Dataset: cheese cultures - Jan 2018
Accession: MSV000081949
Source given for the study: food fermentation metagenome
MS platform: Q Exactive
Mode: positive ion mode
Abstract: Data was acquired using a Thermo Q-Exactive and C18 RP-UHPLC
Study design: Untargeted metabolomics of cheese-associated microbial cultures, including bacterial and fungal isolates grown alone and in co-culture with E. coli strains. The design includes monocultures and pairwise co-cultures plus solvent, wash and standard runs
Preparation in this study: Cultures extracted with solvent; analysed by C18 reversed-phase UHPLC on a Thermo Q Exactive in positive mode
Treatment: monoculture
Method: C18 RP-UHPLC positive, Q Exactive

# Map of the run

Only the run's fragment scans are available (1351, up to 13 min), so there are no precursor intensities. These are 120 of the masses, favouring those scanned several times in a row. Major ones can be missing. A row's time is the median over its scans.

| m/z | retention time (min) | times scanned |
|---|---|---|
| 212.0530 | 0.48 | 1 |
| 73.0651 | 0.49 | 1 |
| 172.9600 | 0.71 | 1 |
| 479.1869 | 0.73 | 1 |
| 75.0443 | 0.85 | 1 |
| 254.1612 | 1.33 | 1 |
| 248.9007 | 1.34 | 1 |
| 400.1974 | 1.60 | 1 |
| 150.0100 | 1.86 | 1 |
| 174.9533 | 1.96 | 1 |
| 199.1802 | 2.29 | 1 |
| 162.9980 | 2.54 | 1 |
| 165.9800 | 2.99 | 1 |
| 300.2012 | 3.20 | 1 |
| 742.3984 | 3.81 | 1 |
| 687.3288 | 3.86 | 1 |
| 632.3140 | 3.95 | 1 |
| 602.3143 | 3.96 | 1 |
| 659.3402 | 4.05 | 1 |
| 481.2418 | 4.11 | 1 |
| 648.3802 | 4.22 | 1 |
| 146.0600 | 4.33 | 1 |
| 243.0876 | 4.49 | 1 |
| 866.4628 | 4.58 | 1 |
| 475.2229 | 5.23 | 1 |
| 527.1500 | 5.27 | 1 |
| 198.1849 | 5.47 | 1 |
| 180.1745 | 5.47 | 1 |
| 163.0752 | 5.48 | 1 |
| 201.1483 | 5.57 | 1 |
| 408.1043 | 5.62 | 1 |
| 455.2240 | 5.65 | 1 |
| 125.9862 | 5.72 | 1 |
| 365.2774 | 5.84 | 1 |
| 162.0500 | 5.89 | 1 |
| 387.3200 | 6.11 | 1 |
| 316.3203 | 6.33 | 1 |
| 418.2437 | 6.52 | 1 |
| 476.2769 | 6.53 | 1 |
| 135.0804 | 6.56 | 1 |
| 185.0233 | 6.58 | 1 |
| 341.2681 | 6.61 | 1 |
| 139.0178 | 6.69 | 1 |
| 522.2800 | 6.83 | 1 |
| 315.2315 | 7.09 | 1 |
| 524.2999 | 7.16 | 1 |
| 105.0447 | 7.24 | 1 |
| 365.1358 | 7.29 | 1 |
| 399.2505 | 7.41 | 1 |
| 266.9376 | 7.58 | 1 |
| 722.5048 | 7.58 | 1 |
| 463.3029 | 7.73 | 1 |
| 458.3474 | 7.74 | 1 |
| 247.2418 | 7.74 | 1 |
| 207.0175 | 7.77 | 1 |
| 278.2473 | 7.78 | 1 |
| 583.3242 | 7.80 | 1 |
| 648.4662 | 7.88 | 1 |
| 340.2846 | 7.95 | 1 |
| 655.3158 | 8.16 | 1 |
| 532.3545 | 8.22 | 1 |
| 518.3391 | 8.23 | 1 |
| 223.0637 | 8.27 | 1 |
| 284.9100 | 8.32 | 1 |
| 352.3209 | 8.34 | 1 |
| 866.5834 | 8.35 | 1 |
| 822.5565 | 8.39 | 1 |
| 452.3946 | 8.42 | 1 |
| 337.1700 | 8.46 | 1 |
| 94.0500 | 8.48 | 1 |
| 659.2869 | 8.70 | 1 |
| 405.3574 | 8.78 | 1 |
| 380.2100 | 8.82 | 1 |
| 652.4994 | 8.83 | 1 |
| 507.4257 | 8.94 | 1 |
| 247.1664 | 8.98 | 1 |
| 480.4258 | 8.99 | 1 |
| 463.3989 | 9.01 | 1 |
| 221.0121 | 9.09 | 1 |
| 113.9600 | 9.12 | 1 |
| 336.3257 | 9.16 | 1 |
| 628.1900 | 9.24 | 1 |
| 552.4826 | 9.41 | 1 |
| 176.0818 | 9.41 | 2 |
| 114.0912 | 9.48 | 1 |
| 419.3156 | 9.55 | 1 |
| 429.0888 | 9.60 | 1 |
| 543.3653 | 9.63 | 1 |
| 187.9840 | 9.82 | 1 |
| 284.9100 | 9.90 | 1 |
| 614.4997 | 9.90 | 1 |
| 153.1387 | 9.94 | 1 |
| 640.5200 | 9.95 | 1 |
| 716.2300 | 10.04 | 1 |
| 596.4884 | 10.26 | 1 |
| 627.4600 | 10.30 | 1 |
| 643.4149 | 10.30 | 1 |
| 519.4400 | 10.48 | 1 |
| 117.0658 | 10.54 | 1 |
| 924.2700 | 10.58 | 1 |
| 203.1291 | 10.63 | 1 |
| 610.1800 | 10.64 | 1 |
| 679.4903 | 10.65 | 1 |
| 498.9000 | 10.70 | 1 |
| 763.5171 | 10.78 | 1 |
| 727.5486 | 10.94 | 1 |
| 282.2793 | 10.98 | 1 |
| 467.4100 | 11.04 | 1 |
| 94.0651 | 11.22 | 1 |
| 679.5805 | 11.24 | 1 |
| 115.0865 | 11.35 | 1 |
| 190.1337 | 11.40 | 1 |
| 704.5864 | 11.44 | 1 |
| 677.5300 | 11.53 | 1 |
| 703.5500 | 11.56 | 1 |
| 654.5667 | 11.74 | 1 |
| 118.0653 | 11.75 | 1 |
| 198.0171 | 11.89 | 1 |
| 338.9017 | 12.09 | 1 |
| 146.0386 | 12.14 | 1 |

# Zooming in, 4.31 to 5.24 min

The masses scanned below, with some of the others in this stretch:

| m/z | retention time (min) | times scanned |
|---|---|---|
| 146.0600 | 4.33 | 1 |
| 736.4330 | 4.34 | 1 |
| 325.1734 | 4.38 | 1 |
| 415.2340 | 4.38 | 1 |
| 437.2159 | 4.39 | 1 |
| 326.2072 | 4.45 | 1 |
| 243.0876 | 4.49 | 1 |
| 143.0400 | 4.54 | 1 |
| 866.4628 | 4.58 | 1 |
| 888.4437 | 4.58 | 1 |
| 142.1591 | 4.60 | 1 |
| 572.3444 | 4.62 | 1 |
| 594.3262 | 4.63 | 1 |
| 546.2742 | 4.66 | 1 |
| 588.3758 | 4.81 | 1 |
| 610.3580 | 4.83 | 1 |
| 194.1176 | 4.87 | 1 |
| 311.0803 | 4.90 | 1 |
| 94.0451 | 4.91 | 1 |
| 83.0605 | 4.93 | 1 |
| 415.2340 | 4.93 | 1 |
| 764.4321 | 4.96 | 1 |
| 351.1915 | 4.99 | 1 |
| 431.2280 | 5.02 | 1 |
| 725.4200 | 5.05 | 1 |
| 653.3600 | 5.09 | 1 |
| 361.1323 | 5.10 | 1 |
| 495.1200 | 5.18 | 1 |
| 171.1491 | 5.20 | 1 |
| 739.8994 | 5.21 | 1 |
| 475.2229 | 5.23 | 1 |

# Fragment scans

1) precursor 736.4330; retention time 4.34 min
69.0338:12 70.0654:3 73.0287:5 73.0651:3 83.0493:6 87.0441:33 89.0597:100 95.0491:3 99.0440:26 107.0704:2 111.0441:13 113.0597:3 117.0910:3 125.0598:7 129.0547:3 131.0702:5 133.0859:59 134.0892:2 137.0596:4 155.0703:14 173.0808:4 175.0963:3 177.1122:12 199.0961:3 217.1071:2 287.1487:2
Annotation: C32H66NO17+; most likely C32H62O17 as [M+NH4]+. No structure assigned.
Chance of each structure for C32H62O17 [M+NH4]+:
OCCOCCOCCOCCOCCOCCOCCOC1COC2C(OCCOCCOCCOCCOCCOCCO)COC12 (in silico), p=0.12
other, p=0.88
Peak formulas, by exact mass:
69.0338 C4H5O+
73.0287 C3H5O2+
83.0493 C5H7O+
87.0441 C4H7O2+
89.0597 C4H9O2+
99.0440 C5H7O2+
111.0441 C6H7O2+
125.0598 C7H9O2+
131.0702 C6H11O3+
133.0859 C6H13O3+
155.0703 C8H11O3+
173.0808 C8H13O4+
177.1122 C8H17O4+

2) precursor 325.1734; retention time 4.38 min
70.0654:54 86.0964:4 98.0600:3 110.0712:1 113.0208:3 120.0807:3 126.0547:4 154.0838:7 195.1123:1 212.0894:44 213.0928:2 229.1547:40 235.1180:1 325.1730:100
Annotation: Fragments with one fitting formula: 120.0807 C8H10N+, 98.0600 C5H8NO+, 86.0964 C5H12N+, 70.0654 C4H8N+.

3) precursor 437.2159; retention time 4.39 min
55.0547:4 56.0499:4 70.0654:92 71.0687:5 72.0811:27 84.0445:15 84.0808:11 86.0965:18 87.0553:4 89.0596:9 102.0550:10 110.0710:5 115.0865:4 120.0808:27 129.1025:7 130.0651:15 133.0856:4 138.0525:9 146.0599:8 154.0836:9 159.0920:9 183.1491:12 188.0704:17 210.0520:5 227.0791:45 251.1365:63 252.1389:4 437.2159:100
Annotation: Tentatively CCC(C)C(NC(=O)C1CCCN1)C(=O)NC(Cc1c[nH]c2ccccc12)C(=O)O or a related isomer (C22H30N4O4, [M+Na]+). Another ion of the same compound would help confirm this.
Peak formulas, by exact mass:
55.0547 C4H7+
56.0499 C3H6N+
70.0654 C4H8N+
72.0811 C4H10N+
84.0445 C4H6NO+
84.0808 C5H10N+
86.0965 C5H12N+
87.0553 C3H7N2O+
102.0550 C4H8NO2+
110.0710 C5H8N3+
115.0865 C5H11N2O+
120.0808 C8H10N+
129.1025 C6H13N2O+
130.0651 C9H8N+
138.0525 C5H9NNaO2+
146.0599 C9H8NO+
154.0836 C6H13NNaO2+
159.0920 C10H11N2+
183.1491 C10H19N2O+
188.0704 C11H10NO2+
210.0520 C11H9NNaO2+
227.0791 C11H12N2NaO2+
251.1365 C11H20N2NaO3+
437.2159 C22H30N4NaO4+ (precursor)

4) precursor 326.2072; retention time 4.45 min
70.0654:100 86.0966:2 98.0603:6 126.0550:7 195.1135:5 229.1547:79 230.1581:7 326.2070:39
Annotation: Tentatively Pro-Pro-Ile, CCC(C)C(NC(=O)C1CCCN1C(=O)C1CCCN1)C(=O)O or a related isomer (C16H27N3O4, [M+H]+). Class: Polypeptides.
Chance of each structure for C16H27N3O4 [M+H]+:
Pro-Pro-Ile, CCC(C)C(NC(=O)C1CCCN1C(=O)C1CCCN1)C(=O)O, p=0.06
Pro-Pro-Leu, CC(C)CC(NC(=O)C1CCCN1C(=O)C1CCCN1)C(=O)O, p=0.06
other, p=0.88
Peak formulas, by exact mass:
70.0654 C4H8N+
98.0603 C5H8NO+
126.0550 C6H8NO2+
195.1135 C10H15N2O2+
229.1547 C11H21N2O3+ loss of C5H7NO
326.2070 C16H28N3O4+ (precursor)

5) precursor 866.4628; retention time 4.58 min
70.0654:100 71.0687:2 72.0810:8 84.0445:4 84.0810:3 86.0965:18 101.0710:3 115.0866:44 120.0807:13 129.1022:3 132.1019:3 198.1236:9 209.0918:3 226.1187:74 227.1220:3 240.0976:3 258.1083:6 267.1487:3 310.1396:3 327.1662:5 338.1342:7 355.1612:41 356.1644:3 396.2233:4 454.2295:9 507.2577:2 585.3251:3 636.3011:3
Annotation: C39H64N9O13+; most likely C39H63N9O13 as [M+H]+. No structure assigned. Class: Polypeptides.
Peak formulas, by exact mass:
70.0654 C4H8N+
72.0810 C4H10N+
84.0445 C4H6NO+
86.0965 C5H12N+
115.0866 C5H11N2O+
120.0807 C8H10N+
198.1236 C9H16N3O2+
226.1187 C10H16N3O3+
258.1083 C10H16N3O5+
338.1342 C15H20N3O6+

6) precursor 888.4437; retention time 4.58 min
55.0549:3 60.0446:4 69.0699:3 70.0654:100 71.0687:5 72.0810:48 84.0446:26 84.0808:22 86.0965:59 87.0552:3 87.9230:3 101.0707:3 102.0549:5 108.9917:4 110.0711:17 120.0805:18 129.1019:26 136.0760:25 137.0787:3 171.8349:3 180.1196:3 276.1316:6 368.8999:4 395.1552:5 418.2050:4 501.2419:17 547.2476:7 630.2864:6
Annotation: Comes out with scan 5, and together they fit one molecule, C39H63N9O13, as [M+H]+ there and [M+Na]+ here. That would make the ion C39H63N9NaO13+.
Peak formulas, by exact mass:
70.0654 C4H8N+
72.0810 C4H10N+
84.0446 C4H6NO+
84.0808 C5H10N+
86.0965 C5H12N+
102.0549 C4H8NO2+
110.0711 C5H8N3+
120.0805 C8H10N+
129.1019 C6H13N2O+
136.0760 C8H10NO+

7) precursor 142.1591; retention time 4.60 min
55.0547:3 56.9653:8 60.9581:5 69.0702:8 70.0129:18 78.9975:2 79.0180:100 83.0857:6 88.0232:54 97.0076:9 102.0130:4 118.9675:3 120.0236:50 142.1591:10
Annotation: Ion formula C9H20N+; adduct and structure open. Much of the strong signal is not assigned to this ion.

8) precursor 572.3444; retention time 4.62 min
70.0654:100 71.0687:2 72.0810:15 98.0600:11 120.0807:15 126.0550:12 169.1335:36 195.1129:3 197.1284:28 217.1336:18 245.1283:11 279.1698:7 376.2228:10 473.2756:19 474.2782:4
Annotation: Tentatively CC(C)CC(NC(=O)C(Cc1ccccc1)NC(=O)C1CCCN1C(=O)C1CCCN1C(=O)C(N)C(C)C)C(=O)O or a related isomer (C30H45N5O6, [M+H]+). Class: Polypeptides.
Peak formulas, by exact mass:
70.0654 C4H8N+
72.0810 C4H10N+
98.0600 C5H8NO+
120.0807 C8H10N+
126.0550 C6H8NO2+
169.1335 C9H17N2O+
197.1284 C10H17N2O2+
217.1336 C13H17N2O+
245.1283 C14H17N2O2+
279.1698 C15H23N2O3+
376.2228 C20H30N3O4+
473.2756 C25H37N4O5+ loss of C5H9NO

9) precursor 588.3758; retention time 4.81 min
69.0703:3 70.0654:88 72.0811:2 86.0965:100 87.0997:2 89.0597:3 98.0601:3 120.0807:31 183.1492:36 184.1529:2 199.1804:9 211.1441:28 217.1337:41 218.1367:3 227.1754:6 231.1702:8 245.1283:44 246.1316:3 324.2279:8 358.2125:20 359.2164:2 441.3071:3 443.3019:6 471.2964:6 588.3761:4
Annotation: Tentatively CCC(C)C(NC(=O)C1CCCN1C(=O)C(N)Cc1ccccc1)C(=O)NC(CC(C)C)C(=O)NC(C(=O)O)C(C)C or a related isomer (C31H49N5O6, [M+H]+). Class: Polypeptides.
Peak formulas, by exact mass:
70.0654 C4H8N+
86.0965 C5H12N+
120.0807 C8H10N+
183.1492 C10H19N2O+
199.1804 C11H23N2O+
211.1441 C11H19N2O2+
217.1337 C13H17N2O+
227.1754 C12H23N2O2+
231.1702 C11H23N2O3+
245.1283 C14H17N2O2+
324.2279 C17H30N3O3+
358.2125 C20H28N3O3+
443.3019 C25H39N4O3+
471.2964 C26H39N4O4+
588.3761 C31H50N5O6+ (precursor)

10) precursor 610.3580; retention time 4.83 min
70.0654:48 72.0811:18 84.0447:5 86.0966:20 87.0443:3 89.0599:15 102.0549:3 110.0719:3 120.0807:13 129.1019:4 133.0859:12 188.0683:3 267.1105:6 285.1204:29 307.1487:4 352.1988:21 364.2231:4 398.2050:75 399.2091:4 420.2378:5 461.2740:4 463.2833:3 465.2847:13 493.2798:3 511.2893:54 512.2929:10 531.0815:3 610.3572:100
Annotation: Appears at about the same time as scan 9, and together they fit one molecule, C31H49N5O6, as [M+H]+ there and [M+Na]+ here. Going by this scan only: Tentatively CCC(C)C(NC(=O)C(NC(=O)C1CCCN1C(=O)C(N)Cc1ccccc1)C(C)CC)C(=O)NC(C(=O)O)C(C)C or a related isomer (C31H49N5O6, [M+Na]+). Class: Polypeptides.
Peak formulas, by exact mass:
70.0654 C4H8N+
72.0811 C4H10N+
84.0447 C4H6NO+
86.0966 C5H12N+
87.0443 C4H7O2+
102.0549 C4H8NO2+
110.0719 C5H8N3+
120.0807 C8H10N+
129.1019 C6H13N2O+
188.0683 C9H11NNaO2+
267.1105 C14H16N2NaO2+
307.1487 C24H19+
610.3572 C31H49N5NaO6+ (precursor)

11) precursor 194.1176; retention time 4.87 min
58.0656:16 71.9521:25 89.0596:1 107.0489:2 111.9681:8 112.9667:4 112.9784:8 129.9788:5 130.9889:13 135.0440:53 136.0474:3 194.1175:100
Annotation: C11H16NO2+; most likely C11H16NO2 as [M]+. No structure assigned.
Chance of each structure for C11H16NO2 [M]+:
(4-carboxyphenyl)methyl-trimethylazanium, C[N+](C)(C)Cc1ccc(C(=O)O)cc1, p=0.48
(3-carboxyphenyl)methyl-trimethylazanium, C[N+](C)(C)Cc1cccc(C(=O)O)c1, p=0.03
other, p=0.49
Peak formulas, by exact mass:
58.0656 C3H8N+
107.0489 C7H7O+ loss of C4H9NO
135.0440 C8H7O2+ loss of C3H9N
194.1175 C11H16NO2+ (precursor)

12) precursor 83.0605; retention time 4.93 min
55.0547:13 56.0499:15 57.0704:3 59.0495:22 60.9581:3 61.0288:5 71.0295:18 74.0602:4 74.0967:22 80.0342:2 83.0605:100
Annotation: Tentative composition C4H7N2+.

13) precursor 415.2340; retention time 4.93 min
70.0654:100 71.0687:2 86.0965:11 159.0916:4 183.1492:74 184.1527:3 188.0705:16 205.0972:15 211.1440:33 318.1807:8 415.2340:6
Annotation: C22H31N4O4+; most likely C22H30N4O4 as [M+H]+. No structure assigned.
Chance of each structure for C22H30N4O4 [M+H]+:
CC(C)CC(NC(=O)C1CCCN1)C(=O)NC(Cc1c[nH]c2ccccc12)C(=O)O, p=0.23
CCC(C)C(NC(=O)C1CCCN1)C(=O)NC(Cc1c[nH]c2ccccc12)C(=O)O, p=0.10
other, p=0.67
Peak formulas, by exact mass:
70.0654 C4H8N+
86.0965 C5H12N+
183.1492 C10H19N2O+
188.0705 C11H10NO2+
205.0972 C11H13N2O2+
211.1440 C11H19N2O2+
318.1807 C17H24N3O3+ loss of C5H7NO
415.2340 C22H31N4O4+ (precursor)

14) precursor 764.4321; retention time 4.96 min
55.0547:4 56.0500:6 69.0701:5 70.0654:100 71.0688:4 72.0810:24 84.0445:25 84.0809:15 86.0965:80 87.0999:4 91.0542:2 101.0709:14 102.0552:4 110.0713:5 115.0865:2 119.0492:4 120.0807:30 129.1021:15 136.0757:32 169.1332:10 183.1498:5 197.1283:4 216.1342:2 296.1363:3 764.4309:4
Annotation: C38H59N7NaO8+; most likely C38H59N7O8 as [M+Na]+. No structure assigned. Class: Polypeptides. Another ion of the same compound would help confirm this.
Peak formulas, by exact mass:
55.0547 C4H7+
56.0500 C3H6N+
69.0701 C5H9+
70.0654 C4H8N+
72.0810 C4H10N+
84.0445 C4H6NO+
84.0809 C5H10N+
86.0965 C5H12N+
101.0709 C4H9N2O+
102.0552 C4H8NO2+
110.0713 C5H8N3+
119.0492 C8H7O+
120.0807 C8H10N+
129.1021 C6H13N2O+
136.0757 C8H10NO+
169.1332 C9H17N2O+
183.1498 C10H19N2O+
197.1283 C10H17N2O2+
764.4309 C38H59N7NaO8+ (precursor)

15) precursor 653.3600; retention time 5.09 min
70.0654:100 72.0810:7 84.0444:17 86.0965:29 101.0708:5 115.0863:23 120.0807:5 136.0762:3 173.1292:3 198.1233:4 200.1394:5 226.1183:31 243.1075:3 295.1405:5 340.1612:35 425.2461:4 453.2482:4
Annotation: C29H49N8O9+; most likely C29H48N8O9 as [M+H]+. No structure assigned.
Peak formulas, by exact mass:
70.0654 C4H8N+
72.0810 C4H10N+
84.0444 C4H6NO+
86.0965 C5H12N+
101.0708 C4H9N2O+
115.0863 C5H11N2O+
120.0807 C8H10N+
198.1233 C9H16N3O2+
200.1394 C9H18N3O2+
226.1183 C10H16N3O3+
425.2461 C14H33N8O7+

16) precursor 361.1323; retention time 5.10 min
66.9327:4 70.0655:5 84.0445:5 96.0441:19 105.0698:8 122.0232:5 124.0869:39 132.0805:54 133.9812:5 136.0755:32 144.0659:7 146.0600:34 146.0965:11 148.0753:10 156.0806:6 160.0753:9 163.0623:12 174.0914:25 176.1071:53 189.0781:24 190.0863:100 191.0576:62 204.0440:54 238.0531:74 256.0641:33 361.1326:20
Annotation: C17H21N4O3S+; most likely C17H20N4O3S as [M+H]+. No structure assigned.
Chance of each structure for C17H20N4O3S [M+H]+:
Cc1cc(C)nc(NS(=O)(=O)c2ccc3c(c2)C(C)(C)CC(=O)N3)n1 (in silico), p=0.15
CC(=O)C=C(C)Nc1ccc(S(=O)(=O)Nc2nc(C)cc(C)n2)cc1, p=0.04
other, p=0.81
Peak formulas, by exact mass:
70.0655 C4H8N+
84.0445 C4H6NO+
96.0441 C5H6NO+
105.0698 C8H9+
122.0232 C6H4NO2+
124.0869 C6H10N3+
132.0805 C9H10N+
136.0755 C8H10NO+
144.0659 C6H10NO3+
146.0600 C9H8NO+
146.0965 C10H12N+
148.0753 C9H10NO+
156.0806 C11H10N+
160.0753 C10H10NO+
163.0623 C7H7N4O+
174.0914 C11H12NO+
176.1071 C11H14NO+
189.0781 C11H11NO2+•
190.0863 C11H12NO2+
191.0576 C10H9NO3+•
238.0531 C11H12NO3S+
361.1326 C17H21N4O3S+ (precursor)

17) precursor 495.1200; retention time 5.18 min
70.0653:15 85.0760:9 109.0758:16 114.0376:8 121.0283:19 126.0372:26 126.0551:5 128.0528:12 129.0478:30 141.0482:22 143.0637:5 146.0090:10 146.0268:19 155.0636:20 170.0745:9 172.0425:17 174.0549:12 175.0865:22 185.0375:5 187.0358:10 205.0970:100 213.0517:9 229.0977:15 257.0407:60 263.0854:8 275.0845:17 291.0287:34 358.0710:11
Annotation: Fragments with one fitting formula: 126.0551 C6H8NO2+, 109.0758 C6H9N2+, 85.0760 C4H9N2+, 70.0653 C4H8N+.

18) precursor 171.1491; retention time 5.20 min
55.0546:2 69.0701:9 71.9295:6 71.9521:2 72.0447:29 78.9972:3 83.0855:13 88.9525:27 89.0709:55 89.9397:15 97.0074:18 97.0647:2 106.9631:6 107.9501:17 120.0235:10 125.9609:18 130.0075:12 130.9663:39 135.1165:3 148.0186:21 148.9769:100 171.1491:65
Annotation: Tentative composition C9H19N2O+. Much of the strong signal is not assigned to this ion.

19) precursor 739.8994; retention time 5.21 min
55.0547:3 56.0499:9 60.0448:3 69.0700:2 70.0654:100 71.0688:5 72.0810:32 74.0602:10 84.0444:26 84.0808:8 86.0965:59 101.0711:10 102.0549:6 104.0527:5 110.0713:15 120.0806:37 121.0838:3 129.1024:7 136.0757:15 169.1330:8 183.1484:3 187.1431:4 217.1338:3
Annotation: Fragments with one fitting formula: 136.0757 C8H10NO+, 129.1024 C6H13N2O+, 120.0806 C8H10N+, 110.0713 C5H8N3+, 102.0549 C4H8NO2+, 101.0711 C4H9N2O+, 86.0965 C5H12N+, 84.0808 C5H10N+, 84.0444 C4H6NO+, 74.0602 C3H8NO+, 72.0810 C4H10N+, 70.0654 C4H8N+, 56.0499 C3H6N+.

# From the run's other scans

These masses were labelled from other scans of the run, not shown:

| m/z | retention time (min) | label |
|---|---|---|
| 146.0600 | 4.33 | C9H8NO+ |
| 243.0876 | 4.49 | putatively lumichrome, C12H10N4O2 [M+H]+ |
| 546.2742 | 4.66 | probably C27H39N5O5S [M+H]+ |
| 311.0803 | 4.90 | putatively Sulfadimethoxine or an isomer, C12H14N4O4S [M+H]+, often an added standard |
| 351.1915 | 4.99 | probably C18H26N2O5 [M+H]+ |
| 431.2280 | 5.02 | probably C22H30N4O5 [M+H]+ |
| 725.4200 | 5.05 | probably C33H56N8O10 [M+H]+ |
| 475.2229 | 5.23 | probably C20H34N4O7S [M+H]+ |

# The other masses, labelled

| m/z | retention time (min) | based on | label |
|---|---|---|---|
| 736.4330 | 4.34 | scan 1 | probably C32H62O17 [M+NH4]+, in a PEG-type series, so probably a contaminant |
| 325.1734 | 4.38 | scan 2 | no label |
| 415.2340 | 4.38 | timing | probably [M+H]+ of the molecule that gives 437.2159 (C22H30N4O4) |
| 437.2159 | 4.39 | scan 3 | tentatively CCC(C)C(NC(=O)C1CCCN1)C(=O)NC(Cc1c[nH]c2ccccc12)C(=O)O or an isomer, C22H30N4O4 [M+Na]+ |
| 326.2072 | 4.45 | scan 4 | tentatively Pro-Pro-Ile or an isomer, C16H27N3O4 [M+H]+ |
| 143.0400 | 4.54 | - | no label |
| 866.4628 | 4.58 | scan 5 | probably C39H63N9O13 [M+H]+ |
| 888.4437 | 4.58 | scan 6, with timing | probably [M+Na]+ of the molecule that gives 866.4628 (C39H63N9O13) |
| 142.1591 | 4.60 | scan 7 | probably C9H20N+ (the spectrum may be mixed) |
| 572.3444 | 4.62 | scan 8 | tentatively CC(C)CC(NC(=O)C(Cc1ccccc1)NC(=O)C1CCCN1C(=O)C1CCCN1C(=O)C(N)C(C)C)C(=O)O or an isomer, C30H45N5O6 [M+H]+ |
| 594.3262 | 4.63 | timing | probably [M+Na]+ of the molecule that gives 572.3444 (C30H45N5O6) |
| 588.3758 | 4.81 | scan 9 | tentatively CCC(C)C(NC(=O)C1CCCN1C(=O)C(N)Cc1ccccc1)C(=O)NC(CC(C)C)C(=O)NC(C(=O)O)C(C)C or an isomer, C31H49N5O6 [M+H]+ |
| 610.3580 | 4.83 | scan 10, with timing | tentatively CCC(C)C(NC(=O)C(NC(=O)C1CCCN1C(=O)C(N)Cc1ccccc1)C(C)CC)C(=O)NC(C(=O)O)C(C)C or an isomer, C31H49N5O6 [M+Na]+, though it may just be [M+Na]+ of the molecule that gives 588.3758 (C31H49N5O6) |
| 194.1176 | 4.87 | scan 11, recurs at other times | probably C11H16NO2 [M]+ (perhaps background, or a peak's tail) |
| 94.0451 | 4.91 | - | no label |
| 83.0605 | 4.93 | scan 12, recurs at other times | tentatively C4H7N2+ (perhaps background, or a peak's tail) |
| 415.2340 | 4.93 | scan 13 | probably C22H30N4O4 [M+H]+ |
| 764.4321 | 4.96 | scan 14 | probably C38H59N7O8 [M+Na]+ |
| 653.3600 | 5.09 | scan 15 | probably C29H48N8O9 [M+H]+ |
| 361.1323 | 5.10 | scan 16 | probably C17H20N4O3S [M+H]+ |
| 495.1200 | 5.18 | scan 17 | no label |
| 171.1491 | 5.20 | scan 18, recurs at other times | tentatively C9H19N2O+ (the spectrum may be mixed) (perhaps background, or a peak's tail) |
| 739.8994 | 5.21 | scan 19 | no label |

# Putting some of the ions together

- At 4.39 min, 2 masses probably come from one molecule, tentatively CCC(C)C(NC(=O)C1CCCN1)C(=O)NC(Cc1c[nH]c2ccccc12)C(=O)O or an isomer (C22H30N4O4): 437.2159 [M+Na]+ and 415.2340 [M+H]+.
- At 4.58 min, 2 masses probably come from one molecule, C39H63N9O13: 866.4628 [M+H]+ and 888.4437 [M+Na]+.
- At 4.62 min, 2 masses probably come from one molecule, tentatively CC(C)CC(NC(=O)C(Cc1ccccc1)NC(=O)C1CCCN1C(=O)C1CCCN1C(=O)C(N)C(C)C)C(=O)O or an isomer (C30H45N5O6): 572.3444 [M+H]+ and 594.3262 [M+Na]+.